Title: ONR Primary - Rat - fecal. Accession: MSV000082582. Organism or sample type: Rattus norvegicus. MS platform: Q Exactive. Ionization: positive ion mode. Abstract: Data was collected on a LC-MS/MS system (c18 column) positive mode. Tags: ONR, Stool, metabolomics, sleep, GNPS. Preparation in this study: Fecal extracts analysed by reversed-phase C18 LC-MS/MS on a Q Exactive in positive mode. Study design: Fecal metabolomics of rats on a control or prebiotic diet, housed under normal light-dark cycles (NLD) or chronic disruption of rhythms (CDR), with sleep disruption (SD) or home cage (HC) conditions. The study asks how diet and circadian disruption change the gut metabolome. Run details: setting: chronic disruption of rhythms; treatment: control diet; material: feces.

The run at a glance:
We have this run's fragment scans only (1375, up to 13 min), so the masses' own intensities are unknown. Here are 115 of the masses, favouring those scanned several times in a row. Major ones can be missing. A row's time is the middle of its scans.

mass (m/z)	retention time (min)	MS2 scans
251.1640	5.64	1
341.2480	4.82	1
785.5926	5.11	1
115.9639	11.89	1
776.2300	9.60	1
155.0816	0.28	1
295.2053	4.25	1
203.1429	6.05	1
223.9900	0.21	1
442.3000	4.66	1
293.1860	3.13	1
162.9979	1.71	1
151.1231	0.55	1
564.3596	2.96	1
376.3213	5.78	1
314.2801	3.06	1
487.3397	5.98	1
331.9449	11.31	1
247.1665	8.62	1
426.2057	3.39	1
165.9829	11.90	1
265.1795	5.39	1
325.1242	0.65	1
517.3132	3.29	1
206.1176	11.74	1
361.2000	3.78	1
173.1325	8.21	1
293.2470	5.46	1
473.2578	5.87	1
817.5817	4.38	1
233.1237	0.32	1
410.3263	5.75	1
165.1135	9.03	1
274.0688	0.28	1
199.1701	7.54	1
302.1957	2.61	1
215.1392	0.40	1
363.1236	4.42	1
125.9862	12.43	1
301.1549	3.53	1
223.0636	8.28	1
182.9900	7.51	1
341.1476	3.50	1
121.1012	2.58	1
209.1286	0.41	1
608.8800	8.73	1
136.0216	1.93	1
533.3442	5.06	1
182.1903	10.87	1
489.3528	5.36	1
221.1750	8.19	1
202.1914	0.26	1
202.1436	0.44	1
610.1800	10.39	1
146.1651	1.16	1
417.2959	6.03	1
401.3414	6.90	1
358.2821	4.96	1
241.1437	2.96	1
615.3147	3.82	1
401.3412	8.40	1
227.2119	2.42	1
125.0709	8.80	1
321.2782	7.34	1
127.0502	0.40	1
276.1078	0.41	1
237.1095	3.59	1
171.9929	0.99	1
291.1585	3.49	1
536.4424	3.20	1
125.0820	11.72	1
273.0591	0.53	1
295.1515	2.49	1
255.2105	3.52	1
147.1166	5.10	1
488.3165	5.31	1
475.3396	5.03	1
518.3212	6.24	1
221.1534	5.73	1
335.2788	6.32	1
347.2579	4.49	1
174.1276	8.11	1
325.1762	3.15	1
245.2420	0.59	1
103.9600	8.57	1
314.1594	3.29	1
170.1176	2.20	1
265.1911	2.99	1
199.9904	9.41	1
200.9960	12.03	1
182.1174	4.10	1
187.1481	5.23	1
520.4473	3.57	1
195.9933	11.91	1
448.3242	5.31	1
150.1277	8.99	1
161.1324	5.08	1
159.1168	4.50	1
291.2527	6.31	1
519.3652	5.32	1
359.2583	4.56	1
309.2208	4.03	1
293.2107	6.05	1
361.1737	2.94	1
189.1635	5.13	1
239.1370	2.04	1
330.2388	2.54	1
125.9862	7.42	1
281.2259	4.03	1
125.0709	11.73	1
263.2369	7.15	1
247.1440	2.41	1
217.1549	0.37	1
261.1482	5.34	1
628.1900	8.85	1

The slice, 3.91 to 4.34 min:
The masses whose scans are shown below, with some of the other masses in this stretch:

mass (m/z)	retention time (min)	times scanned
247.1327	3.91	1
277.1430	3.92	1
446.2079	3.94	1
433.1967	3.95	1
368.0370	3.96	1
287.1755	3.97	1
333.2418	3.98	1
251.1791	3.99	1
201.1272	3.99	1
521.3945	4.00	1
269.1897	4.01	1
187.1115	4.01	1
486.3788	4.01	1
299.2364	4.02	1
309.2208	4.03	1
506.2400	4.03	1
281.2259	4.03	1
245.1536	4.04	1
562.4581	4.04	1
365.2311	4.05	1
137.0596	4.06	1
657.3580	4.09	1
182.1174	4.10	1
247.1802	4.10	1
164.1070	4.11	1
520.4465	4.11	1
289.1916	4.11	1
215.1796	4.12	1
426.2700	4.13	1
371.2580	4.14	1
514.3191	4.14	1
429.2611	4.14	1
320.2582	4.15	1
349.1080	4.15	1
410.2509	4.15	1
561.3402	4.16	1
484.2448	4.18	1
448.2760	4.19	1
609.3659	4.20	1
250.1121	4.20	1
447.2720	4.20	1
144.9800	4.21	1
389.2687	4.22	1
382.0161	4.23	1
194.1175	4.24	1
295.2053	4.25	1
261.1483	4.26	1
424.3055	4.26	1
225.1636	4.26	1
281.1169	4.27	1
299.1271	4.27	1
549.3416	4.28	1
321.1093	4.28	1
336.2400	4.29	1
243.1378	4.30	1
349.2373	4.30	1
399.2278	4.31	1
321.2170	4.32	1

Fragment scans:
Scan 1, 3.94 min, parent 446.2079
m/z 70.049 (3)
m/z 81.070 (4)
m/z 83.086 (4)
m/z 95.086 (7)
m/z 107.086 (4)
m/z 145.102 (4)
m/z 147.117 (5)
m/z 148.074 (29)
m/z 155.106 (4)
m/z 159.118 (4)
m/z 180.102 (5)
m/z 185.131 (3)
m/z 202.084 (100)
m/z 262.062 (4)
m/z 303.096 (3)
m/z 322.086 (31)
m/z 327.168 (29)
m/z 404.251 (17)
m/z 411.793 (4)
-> By mass alone: 147.117 C11H15+, 95.086 C7H11+. Formula: undetermined. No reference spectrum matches.

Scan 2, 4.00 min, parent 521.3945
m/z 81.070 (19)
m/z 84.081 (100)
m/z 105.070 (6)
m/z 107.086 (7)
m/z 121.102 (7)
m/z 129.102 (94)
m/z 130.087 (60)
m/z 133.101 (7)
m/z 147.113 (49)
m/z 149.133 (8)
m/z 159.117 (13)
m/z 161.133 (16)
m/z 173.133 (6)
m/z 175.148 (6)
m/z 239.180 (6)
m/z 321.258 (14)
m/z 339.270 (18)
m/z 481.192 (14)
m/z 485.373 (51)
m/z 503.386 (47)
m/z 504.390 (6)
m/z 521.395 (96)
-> Ion C30H53N2O5+, likely [M+H]+ of C30H52N2O5; structure open. (p = 0.97). Likely class: Steroids and steroid derivatives.
Fragment ions:
- 521.395: C30H53N2O5+ precursor
- 503.386: C30H51N2O4+
- 485.373: C30H49N2O3+
- 239.180: C18H23+
- 175.148: C13H19+
- 173.133: C13H17+
- 161.133: C12H17+
- 159.117: C12H15+
- 149.133: C11H17+
- 147.113: C6H15N2O2+
- 133.101: C10H13+
- 130.087: C6H12NO2+
- 129.102: C6H13N2O+
- 121.102: C9H13+
- 107.086: C8H11+
- 105.070: C8H9+
- 84.081: C5H10N+
- 81.070: C6H9+

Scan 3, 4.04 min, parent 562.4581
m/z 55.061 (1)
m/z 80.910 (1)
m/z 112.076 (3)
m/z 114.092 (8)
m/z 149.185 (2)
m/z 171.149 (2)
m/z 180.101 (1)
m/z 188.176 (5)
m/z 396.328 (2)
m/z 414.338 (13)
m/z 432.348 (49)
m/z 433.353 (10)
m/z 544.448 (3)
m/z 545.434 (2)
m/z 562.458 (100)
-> Ion C33H60N3O4+, likely [M+H]+ of C33H59N3O4; structure open. (p = 0.99).
Fragment ions:
- 562.458: C33H60N3O4+ precursor
- 544.448: C33H58N3O3+
- 432.348: C27H46NO3+
- 414.338: C27H44NO2+
- 188.176: C9H22N3O+
- 171.149: C9H19N2O+
- 114.092: C6H12NO+
- 112.076: C6H10NO+
Structure candidates for C33H59N3O4 [M+H]+, most likely first:
- CC(=O)NCCCCNCCCNC(=O)CCC(C)C1CCC2C3CCC4CC(O)CCC4(C)C3CC(O)C12C 0.18
- CC(=O)NCCCCNCCCNC(=O)CCC(C)C1CCC2C3CC(O)C4CC(O)CCC4(C)C3CCC12C 0.15
- N-acetyl-spermidine-CDCA, CC(=O)NCCCCNCCCNC(=O)CCC(C)C1CCC2C3C(O)CC4CC(O)CCC4(C)C3CCC12C 0.11
- other 0.56

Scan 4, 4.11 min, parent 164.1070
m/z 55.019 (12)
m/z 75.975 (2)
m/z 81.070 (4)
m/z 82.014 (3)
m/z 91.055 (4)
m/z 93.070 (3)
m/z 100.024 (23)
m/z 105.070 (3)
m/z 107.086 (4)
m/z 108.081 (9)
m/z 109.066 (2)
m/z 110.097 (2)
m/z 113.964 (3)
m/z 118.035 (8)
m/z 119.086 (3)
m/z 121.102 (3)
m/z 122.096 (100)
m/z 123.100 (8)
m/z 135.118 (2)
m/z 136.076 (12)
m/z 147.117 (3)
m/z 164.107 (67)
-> Ion formula C10H14NO+; adduct and structure open. (p = 1.00).
Fragment ions:
- 164.107: C10H14NO+ precursor
- 136.076: C8H10NO+
- 122.096: C8H12N+
- 108.081: C7H10N+
- 107.086: C8H11+
- 81.070: C6H9+
- 55.019: C3H3O+

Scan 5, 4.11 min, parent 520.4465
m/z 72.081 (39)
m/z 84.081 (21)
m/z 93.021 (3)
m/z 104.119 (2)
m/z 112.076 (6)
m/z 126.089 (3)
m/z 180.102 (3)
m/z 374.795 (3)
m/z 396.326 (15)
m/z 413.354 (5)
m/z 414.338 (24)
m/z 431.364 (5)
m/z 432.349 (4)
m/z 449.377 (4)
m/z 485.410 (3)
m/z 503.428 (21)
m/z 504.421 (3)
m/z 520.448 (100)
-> Ion C31H58N3O3+, likely [M+H]+ of C31H57N3O3; structure open. (p = 0.96). Likely class: Steroids and steroid derivatives.
Fragment ions:
- 520.448: C31H58N3O3+ precursor
- 485.410: C31H53N2O2+
- 432.349: C27H46NO3+
- 431.364: C27H47N2O2+
- 180.102: C10H14NO2+
- 112.076: C6H10NO+
- 104.119: C4H14N3+
- 84.081: C5H10N+
- 72.081: C4H10N+
Structure candidates for C31H57N3O3 [M+H]+, most likely first:
- CC(CCC(=O)NCCCNCCCCN)C1CCC2C3CC(O)C4CC(O)CCC4(C)C3CCC12C (in silico) 0.07
- CC(CCC(=O)NCCCCNCCCN)C1CCC2C3CCC4CC(O)CCC4(C)C3CC(O)C12C (in silico) 0.05
- other 0.88

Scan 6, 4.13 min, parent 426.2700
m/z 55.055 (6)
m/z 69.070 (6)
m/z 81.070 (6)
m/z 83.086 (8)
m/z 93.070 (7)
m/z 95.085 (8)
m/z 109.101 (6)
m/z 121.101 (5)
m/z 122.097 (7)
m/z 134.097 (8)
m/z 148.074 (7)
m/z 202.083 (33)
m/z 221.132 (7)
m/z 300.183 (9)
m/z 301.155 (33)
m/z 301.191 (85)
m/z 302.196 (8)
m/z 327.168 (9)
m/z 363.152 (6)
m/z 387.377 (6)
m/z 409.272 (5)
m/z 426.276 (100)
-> By mass alone: 134.097 C9H12N+, 122.097 C8H12N+, 121.101 C9H13+, 109.101 C8H13+, 95.085 C7H11+, 93.070 C7H9+, 83.086 C6H11+, 81.070 C6H9+, 69.070 C5H9+, 55.055 C4H7+. Formula: undetermined. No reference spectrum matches.

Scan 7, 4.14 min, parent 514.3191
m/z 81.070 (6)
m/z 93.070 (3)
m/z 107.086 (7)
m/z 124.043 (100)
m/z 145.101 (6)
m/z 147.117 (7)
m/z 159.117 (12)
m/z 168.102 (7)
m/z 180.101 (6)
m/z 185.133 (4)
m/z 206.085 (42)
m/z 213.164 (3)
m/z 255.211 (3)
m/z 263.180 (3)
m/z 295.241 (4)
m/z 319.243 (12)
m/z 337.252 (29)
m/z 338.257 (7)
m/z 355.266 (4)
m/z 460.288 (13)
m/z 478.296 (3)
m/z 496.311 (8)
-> Tentatively CC(CCC(=O)NCCS(C)(=O)=O)C1CCC2C3C(O)CC4CC(O)CCC4(C)C3CC(O)C12C or a related isomer (C27H47NO6S, [M+H]+). (p = 0.51). Likely class: Steroids and steroid derivatives.
Fragment ions:
- 496.311: C27H46NO5S+
- 460.288: C27H42NO3S+
- 355.266: C21H39O2S+
- 337.252: C24H33O+
- 319.243: C24H31+
- 206.085: C8H16NO3S+
- 180.101: C10H14NO2+
- 168.102: C9H14NO2+
- 159.117: C12H15+
- 147.117: C11H15+
- 145.101: C11H13+
- 124.043: C3H10NO2S+
- 107.086: C8H11+
- 81.070: C6H9+
Structure candidates for C27H47NO6S [M+H]+, most likely first:
- CC(CCC(=O)NCCS(C)(=O)=O)C1CCC2C3C(O)CC4CC(O)CCC4(C)C3CC(O)C12C 0.25
- CC(CCC(=O)NCCS(C)(=O)=O)C1CCC2C3C(O)C(O)C4CC(O)CCC4(C)C3CCC12C (in silico) 0.06
- other 0.69

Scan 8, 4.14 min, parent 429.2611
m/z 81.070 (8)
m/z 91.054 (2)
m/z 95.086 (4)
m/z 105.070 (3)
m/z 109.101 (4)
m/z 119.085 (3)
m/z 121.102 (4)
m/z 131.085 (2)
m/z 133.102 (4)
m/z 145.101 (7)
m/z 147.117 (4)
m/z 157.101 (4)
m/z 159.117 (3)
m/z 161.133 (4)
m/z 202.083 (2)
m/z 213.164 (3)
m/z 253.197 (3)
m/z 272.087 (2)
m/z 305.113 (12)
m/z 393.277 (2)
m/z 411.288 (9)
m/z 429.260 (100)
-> Ion C24H38NaO5+, likely [M+Na]+ of C24H38O5; structure open. This scan alone may not settle the call. (p = 0.78).
Fragment ions:
- 429.260: C24H38NaO5+ precursor
- 213.164: C16H21+
- 161.133: C12H17+
- 159.117: C12H15+
- 157.101: C12H13+
- 147.117: C11H15+
- 145.101: C11H13+
- 133.102: C10H13+
- 131.085: C10H11+
- 121.102: C9H13+
- 119.085: C9H11+
- 109.101: C8H13+
- 105.070: C8H9+
- 95.086: C7H11+
- 91.054: C7H7+
- 81.070: C6H9+
Structure candidates for C24H38O5 [M+Na]+, most likely first:
- 3-alpha-7-beta-12-keto, CC(CCC(=O)O)C1CCC2C3C(O)CC4CC(O)CCC4(C)C3CC(=O)C12C 0.12
- other 0.88

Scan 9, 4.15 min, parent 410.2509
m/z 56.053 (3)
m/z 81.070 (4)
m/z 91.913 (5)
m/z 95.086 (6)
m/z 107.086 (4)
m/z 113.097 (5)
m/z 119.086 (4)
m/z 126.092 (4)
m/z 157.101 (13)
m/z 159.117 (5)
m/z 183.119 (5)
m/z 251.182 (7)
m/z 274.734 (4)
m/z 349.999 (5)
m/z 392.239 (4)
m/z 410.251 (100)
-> By mass alone: 159.117 C12H15+, 126.092 C7H12NO+, 119.086 C9H11+, 107.086 C8H11+, 95.086 C7H11+, 81.070 C6H9+. Formula: undetermined. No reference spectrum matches.

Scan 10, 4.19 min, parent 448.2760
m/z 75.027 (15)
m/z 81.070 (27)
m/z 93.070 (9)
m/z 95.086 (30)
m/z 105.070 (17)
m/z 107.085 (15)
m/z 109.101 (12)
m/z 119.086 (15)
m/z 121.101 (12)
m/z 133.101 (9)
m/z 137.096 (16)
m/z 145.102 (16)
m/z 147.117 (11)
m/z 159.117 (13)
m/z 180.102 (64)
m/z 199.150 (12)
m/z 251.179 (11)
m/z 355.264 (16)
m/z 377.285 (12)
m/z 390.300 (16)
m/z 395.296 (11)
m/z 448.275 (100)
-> By mass alone: 159.117 C12H15+, 147.117 C11H15+, 145.102 C11H13+, 137.096 C9H13O+, 121.101 C9H13+, 119.086 C9H11+, 109.101 C8H13+, 107.085 C8H11+, 105.070 C8H9+, 95.086 C7H11+, 93.070 C7H9+, 81.070 C6H9+. Formula: undetermined. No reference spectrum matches.

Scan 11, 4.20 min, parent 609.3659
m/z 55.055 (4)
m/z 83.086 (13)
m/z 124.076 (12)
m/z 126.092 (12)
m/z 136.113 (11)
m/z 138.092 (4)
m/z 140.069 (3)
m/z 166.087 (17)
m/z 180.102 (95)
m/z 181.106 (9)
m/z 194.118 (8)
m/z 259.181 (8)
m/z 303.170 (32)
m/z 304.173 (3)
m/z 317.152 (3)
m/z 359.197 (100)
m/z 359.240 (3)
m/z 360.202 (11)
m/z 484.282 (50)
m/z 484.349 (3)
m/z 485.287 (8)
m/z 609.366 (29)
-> Tentative composition C34H49N4O6+. (p = 0.73).
Fragment ions:
- 609.366: C34H49N4O6+ precursor
- 484.282: C27H38N3O5+
- 359.197: C20H27N2O4+
- 303.170: C17H23N2O3+
- 259.181: C16H23N2O+
- 194.118: C11H16NO2+
- 180.102: C10H14NO2+
- 166.087: C9H12NO2+
- 138.092: C8H12NO+
- 136.113: C9H14N+
- 126.092: C7H12NO+
- 124.076: C7H10NO+
- 83.086: C6H11+
- 55.055: C4H7+
Structure candidates for C34H48N4O6 [M+H]+, most likely first:
- CCC1C(=O)NC(C(C)C2=NC(=Cc3[nH]c(CC4NC(=O)C(C)C4CC)c(C)c3CCC(=O)O)C(CCC(=O)O)=C2C)C1C 0.16
- CCC1=C(C)C(Cc2[nH]c(CC3N=C(CC4NC(=O)C(C)C4CC)C(C)=C3CCC(=O)O)c(CCC(=O)OC)c2C)NC1=O (in silico) 0.04
- other 0.80

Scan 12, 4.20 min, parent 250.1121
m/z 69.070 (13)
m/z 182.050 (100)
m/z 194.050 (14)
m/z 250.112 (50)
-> Tentatively N-(3-methylbut-2-enyl)-2-methylsulfanyl-7H-purin-6-amine, CSc1nc(NCC=C(C)C)c2[nH]cnc2n1 (C11H15N5S, [M+H]+). (p = 0.62).
Fragment ions:
- 250.112: C11H16N5S+ precursor
- 194.050: C7H8N5S+
- 182.050: C6H8N5S+
- 69.070: C5H9+
Structure candidates for C11H15N5S [M+H]+, most likely first:
- N-(3-methylbut-2-enyl)-2-methylsulfanyl-7H-purin-6-amine, CSc1nc(NCC=C(C)C)c2[nH]cnc2n1 0.62
- other 0.38

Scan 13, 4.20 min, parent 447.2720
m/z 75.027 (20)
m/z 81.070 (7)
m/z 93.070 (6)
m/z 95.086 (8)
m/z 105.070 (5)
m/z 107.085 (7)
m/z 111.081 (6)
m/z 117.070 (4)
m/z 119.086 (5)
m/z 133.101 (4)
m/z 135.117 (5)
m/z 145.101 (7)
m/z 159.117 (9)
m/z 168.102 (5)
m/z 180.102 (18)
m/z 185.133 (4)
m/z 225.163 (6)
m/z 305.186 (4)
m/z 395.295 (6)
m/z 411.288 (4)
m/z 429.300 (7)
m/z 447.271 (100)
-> Tentative composition C24H40NaO6+. This scan alone may not settle the call. (p = 0.77).
Fragment ions:
- 447.271: C24H40NaO6+ precursor
- 185.133: C14H17+
- 159.117: C12H15+
- 145.101: C11H13+
- 135.117: C10H15+
- 133.101: C10H13+
- 119.086: C9H11+
- 117.070: C9H9+
- 111.081: C7H11O+
- 107.085: C8H11+
- 105.070: C8H9+
- 95.086: C7H11+
- 93.070: C7H9+
- 81.070: C6H9+

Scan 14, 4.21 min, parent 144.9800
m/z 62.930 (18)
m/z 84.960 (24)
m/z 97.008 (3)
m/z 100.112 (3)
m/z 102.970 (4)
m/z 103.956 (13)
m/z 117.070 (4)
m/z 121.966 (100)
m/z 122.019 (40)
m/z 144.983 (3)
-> Reads as inorganic or metal-containing ion. (p = 0.80)

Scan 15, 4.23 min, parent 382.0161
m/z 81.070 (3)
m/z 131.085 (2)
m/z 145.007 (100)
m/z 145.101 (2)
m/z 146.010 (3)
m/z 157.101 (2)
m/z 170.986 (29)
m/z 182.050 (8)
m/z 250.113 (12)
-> [M+H]+ of C14H11N3O6S2, probably 5'-Carboxy meloxicam, CN1C(C(=O)Nc2ncc(C(=O)O)s2)=C(O)c2ccccc2S1(=O)=O. This scan alone may not settle the call. (p = 0.74).
Fragment ions:
- 170.986: C5H3N2O3S+ (piece *C(=O)Nc1ncc(C(=O)O)s1)
- 145.007: C4H5N2O2S+ (piece *Nc1ncc(C(=O)O)s1)
Structure candidates for C14H11N3O6S2 [M+H]+, most likely first:
- 5'-Carboxy meloxicam, CN1C(C(=O)Nc2ncc(C(=O)O)s2)=C(O)c2ccccc2S1(=O)=O 0.74
- other 0.26

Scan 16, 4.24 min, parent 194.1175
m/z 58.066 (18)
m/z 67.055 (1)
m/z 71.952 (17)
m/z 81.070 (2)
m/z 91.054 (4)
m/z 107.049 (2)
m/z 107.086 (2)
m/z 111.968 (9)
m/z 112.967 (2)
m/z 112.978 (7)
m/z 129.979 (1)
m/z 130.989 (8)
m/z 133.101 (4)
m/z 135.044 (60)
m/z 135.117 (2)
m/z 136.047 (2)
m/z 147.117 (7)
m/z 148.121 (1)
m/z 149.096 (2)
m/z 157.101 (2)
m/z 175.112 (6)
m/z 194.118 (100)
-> Ion C11H16NO2+, likely [M]+ of C11H16NO2; structure open. (p = 0.79).
Fragment ions:
- 194.118: C11H16NO2+ precursor
- 135.044: C8H7O2+
- 133.101: C10H13+
- 91.054: C7H7+
- 58.066: C3H8N+
Structure candidates for C11H16NO2 [M]+, most likely first:
- (4-carboxyphenyl)methyl-trimethylazanium, C[N+](C)(C)Cc1ccc(C(=O)O)cc1 0.48
- (3-carboxyphenyl)methyl-trimethylazanium, C[N+](C)(C)Cc1cccc(C(=O)O)c1 0.03
- other 0.49

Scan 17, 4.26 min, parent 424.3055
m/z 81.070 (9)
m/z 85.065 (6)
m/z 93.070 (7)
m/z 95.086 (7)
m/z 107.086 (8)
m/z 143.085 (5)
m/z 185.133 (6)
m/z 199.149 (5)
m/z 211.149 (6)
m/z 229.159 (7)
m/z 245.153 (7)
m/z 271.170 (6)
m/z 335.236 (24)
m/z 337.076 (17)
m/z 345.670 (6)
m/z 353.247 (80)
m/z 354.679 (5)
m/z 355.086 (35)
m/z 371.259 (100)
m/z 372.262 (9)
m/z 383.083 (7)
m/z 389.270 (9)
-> Ion C24H42NO5+, likely [M+NH4]+ of C24H38O5; structure open. (p = 0.90). Likely class: Steroids and steroid derivatives.
Fragment ions:
- 389.270: C24H37O4+
- 371.259: C24H35O3+
- 353.247: C24H33O2+
- 335.236: C24H31O+
- 229.159: C16H21O+
- 211.149: C16H19+
- 199.149: C15H19+
- 185.133: C14H17+
- 143.085: C11H11+
- 107.086: C8H11+
- 95.086: C7H11+
- 93.070: C7H9+
- 85.065: C5H9O+
- 81.070: C6H9+
Structure candidates for C24H38O5 [M+NH4]+, most likely first:
- 3-alpha-7-beta-12-keto, CC(CCC(=O)O)C1CCC2C3C(O)CC4CC(O)CCC4(C)C3CC(=O)C12C 0.26
- 7-Ketodeoxycholic acid, CC(CCC(=O)O)C1CCC2C3C(=O)CC4CC(O)CCC4(C)C3CC(O)C12C 0.16
- 3beta,7alpha,12alpha-Trihydroxychol-5-en-24-oic Acid, CC(CCC(=O)O)C1CCC2C3C(O)C=C4CC(O)CCC4(C)C3CC(O)C12C 0.07
- CC(CCC(=O)O)C1CCC2C3C(=O)CC4CCCC(O)C4(C)C3CC(O)C12C 0.03
- 3-Dehydrocholic acid, CC(CCC(=O)O)C1CCC2C3C(O)CC4CC(=O)CCC4(C)C3CC(O)C12C 0.03
- other 0.45

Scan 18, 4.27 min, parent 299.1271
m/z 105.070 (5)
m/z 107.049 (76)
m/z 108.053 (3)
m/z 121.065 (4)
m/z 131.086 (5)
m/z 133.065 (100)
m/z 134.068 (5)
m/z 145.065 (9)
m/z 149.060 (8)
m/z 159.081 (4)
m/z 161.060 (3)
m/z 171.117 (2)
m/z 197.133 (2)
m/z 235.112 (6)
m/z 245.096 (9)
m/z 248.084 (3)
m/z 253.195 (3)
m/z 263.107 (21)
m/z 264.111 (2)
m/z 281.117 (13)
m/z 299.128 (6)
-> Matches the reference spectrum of Enterolactone. Formula C18H18O4, ion [M+H]+, structure O=C1OCC(Cc2cccc(O)c2)C1Cc1cccc(O)c1.
Fragment ions:
- 299.128: C18H19O4+ precursor
- 281.117: C18H17O3+
- 263.107: C18H15O2+
- 245.096: C18H13O+
- 235.112: C17H15O+
- 161.060: C10H9O2+
- 159.081: C11H11O+
- 149.060: C9H9O2+
- 145.065: C10H9O+
- 133.065: C9H9O+
- 121.065: C8H9O+
- 107.049: C7H7O+ (piece *Cc1cccc(O)c1)
- 105.070: C8H9+

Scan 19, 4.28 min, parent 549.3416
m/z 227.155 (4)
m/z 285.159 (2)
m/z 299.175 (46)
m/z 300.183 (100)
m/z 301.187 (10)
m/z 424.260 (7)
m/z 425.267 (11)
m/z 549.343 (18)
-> Tentative composition C32H45N4O4+. This scan alone may not settle the call. (p = 0.82).
Fragment ions:
- 549.343: C32H45N4O4+ precursor
- 425.267: C25H35N3O3+•
- 424.260: C25H34N3O3+
- 300.183: C18H24N2O2+•
- 299.175: C18H23N2O2+

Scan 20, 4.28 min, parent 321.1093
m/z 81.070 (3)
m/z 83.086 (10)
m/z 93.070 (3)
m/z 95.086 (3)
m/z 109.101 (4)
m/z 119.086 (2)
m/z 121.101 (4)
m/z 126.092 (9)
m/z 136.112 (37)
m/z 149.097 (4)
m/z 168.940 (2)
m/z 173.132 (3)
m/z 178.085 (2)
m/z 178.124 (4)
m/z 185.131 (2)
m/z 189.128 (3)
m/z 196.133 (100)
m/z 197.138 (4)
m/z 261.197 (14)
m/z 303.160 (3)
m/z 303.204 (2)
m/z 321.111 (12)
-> Comes out with scan 18, and the two masses fit one molecule, C18H18O4, as [M+H]+ there and [M+Na]+ here. The ion is then C18H18NaO4+.

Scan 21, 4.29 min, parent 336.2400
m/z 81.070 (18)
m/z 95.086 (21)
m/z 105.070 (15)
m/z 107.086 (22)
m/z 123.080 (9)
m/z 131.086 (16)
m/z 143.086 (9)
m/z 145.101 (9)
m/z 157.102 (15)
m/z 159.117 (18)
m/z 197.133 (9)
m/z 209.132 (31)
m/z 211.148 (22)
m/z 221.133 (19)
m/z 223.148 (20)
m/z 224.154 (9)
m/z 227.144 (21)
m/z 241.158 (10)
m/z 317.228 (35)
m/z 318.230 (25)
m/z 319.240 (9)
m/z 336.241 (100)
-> Ion formula C24H31O+; adduct and structure open. The selected precursor is its M+1 isotope peak. (p = 0.94)

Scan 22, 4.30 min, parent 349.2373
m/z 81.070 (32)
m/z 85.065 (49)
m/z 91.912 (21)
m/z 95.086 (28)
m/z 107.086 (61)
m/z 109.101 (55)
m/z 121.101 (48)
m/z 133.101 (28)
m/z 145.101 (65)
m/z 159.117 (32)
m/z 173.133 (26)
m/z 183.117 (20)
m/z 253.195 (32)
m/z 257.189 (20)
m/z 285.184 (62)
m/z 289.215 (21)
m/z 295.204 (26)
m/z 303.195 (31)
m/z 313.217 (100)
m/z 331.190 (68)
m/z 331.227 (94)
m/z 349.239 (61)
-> Ion C21H33O4+, likely [M+H]+ of C21H32O4; structure open. (p = 0.85).
Fragment ions:
- 349.239: C21H33O4+ precursor
- 331.227: C21H31O3+
- 313.217: C21H29O2+
- 303.195: C19H27O3+
- 289.215: C19H29O2+
- 285.184: C19H25O2+
- 257.189: C18H25O+
- 253.195: C19H25+
- 183.117: C14H15+
- 173.133: C13H17+
- 159.117: C12H15+
- 145.101: C11H13+
- 133.101: C10H13+
- 121.101: C9H13+
- 109.101: C8H13+
- 107.086: C8H11+
- 95.086: C7H11+
- 85.065: C5H9O+
- 81.070: C6H9+
Structure candidates for C21H32O4 [M+H]+, most likely first:
- Alfadolone, CC12CC(=O)C3C(CCC4CC(O)CCC43C)C1CCC2C(=O)CO 0.28
- CC(=O)C1CCC2(O)C1(C)CCC1C34CCC(O)CC3CCC12OC4 0.15
- CC(=O)C1(O)CCC2C3CCC4CC(O)CCC4(C)C3C(=O)CC21C 0.13
- CC(=O)C1CCC2C3CCC4CC(O)C(O)CC4(C)C3C(=O)CC12C 0.12
- CC(=O)C1CCC2C3CC(=O)C4CC(O)C(O)CC4(C)C3CCC12C 0.11
- other 0.21

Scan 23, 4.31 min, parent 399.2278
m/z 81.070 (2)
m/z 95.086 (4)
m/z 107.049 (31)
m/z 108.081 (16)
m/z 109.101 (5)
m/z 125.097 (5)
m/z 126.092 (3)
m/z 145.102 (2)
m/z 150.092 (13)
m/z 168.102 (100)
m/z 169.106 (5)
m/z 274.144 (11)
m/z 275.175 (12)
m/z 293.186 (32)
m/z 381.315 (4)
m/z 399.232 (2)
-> Ion C23H31N2O4+, likely [M+H]+ of C23H30N2O4; structure open. (p = 0.83).
Fragment ions:
- 399.232: C23H31N2O4+ precursor
- 293.186: C16H25N2O3+
- 275.175: C16H23N2O2+
- 274.144: C16H20NO3+
- 168.102: C9H14NO2+
- 150.092: C9H12NO+
- 125.097: C8H13O+
- 109.101: C8H13+
- 108.081: C7H10N+
- 107.049: C7H7O+
- 95.086: C7H11+

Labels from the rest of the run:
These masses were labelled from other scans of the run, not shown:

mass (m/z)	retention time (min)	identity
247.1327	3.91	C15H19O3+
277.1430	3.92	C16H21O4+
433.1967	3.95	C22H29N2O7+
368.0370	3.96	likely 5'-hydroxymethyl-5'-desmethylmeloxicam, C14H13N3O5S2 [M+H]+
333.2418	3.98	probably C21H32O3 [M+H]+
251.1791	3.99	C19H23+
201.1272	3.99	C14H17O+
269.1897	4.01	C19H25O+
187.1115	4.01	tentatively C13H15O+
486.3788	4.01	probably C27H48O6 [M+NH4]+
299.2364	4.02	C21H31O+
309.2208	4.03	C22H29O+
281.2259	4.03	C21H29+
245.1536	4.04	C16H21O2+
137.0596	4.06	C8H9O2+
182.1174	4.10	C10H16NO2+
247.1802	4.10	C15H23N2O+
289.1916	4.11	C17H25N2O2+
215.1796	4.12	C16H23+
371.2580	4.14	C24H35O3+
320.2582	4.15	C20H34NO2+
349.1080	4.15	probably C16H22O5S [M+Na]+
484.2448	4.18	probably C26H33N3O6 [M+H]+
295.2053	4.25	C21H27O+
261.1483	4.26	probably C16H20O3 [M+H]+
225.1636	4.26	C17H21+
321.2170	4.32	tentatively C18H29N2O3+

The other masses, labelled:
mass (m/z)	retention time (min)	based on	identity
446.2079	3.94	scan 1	unlabelled
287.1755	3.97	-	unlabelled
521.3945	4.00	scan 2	probably C30H52N2O5 [M+H]+
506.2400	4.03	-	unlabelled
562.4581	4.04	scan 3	probably C33H59N3O4 [M+H]+
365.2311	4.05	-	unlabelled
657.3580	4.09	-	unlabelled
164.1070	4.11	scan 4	C10H14NO+
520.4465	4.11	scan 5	probably C31H57N3O3 [M+H]+
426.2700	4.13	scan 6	unlabelled
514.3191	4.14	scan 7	tentatively CC(CCC(=O)NCCS(C)(=O)=O)C1CCC2C3C(O)CC4CC(O)CCC4(C)C3CC(O)C12C or an isomer, C27H47NO6S [M+H]+
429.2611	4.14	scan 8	probably C24H38O5 [M+Na]+
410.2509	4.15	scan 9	unlabelled
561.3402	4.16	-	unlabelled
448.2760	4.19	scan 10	unlabelled
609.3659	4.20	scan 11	tentatively C34H49N4O6+
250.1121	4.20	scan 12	tentatively N-(3-methylbut-2-enyl)-2-methylsulfanyl-7H-purin-6-amine, C11H15N5S [M+H]+
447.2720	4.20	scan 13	tentatively C24H40NaO6+
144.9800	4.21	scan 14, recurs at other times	probably an inorganic or metal-containing ion (perhaps background, or a peak's tail)
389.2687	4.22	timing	probably [M+H-H2O]+ of the molecule that gives 424.3055 (C24H38O5)
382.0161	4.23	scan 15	likely 5'-Carboxy meloxicam, C14H11N3O6S2 [M+H]+
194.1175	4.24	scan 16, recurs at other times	probably C11H16NO2 [M]+ (perhaps background, or a peak's tail)
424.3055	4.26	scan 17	probably C24H38O5 [M+NH4]+
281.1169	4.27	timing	probably [M+H-H2O]+ of the molecule that gives 299.1271 (putatively Enterolactone)
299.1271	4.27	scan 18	putatively Enterolactone, C18H18O4 [M+H]+
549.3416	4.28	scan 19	tentatively C32H45N4O4+
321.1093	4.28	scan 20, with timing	probably [M+Na]+ of the molecule that gives 299.1271 (putatively Enterolactone)
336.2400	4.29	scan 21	perhaps an isotope peak of C24H31O+
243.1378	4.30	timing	probably [M+H-H2O]+ of the molecule that gives 261.1483 (C16H20O3)
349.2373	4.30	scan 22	probably C21H32O4 [M+H]+
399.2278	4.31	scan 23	probably C23H30N2O4 [M+H]+

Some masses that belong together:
- At 4.26 min, 2 masses probably come from one molecule, C16H20O3: 261.1483 [M+H]+ and 243.1378 [M+H-H2O]+.
- At 4.26 min, 2 masses probably come from one molecule, C24H38O5: 424.3055 [M+NH4]+ and 389.2687 [M+H-H2O]+.
- At 4.27 min, 3 masses probably come from one molecule, putatively Enterolactone (C18H18O4): 299.1271 [M+H]+, 321.1093 [M+Na]+ and 281.1169 [M+H-H2O]+.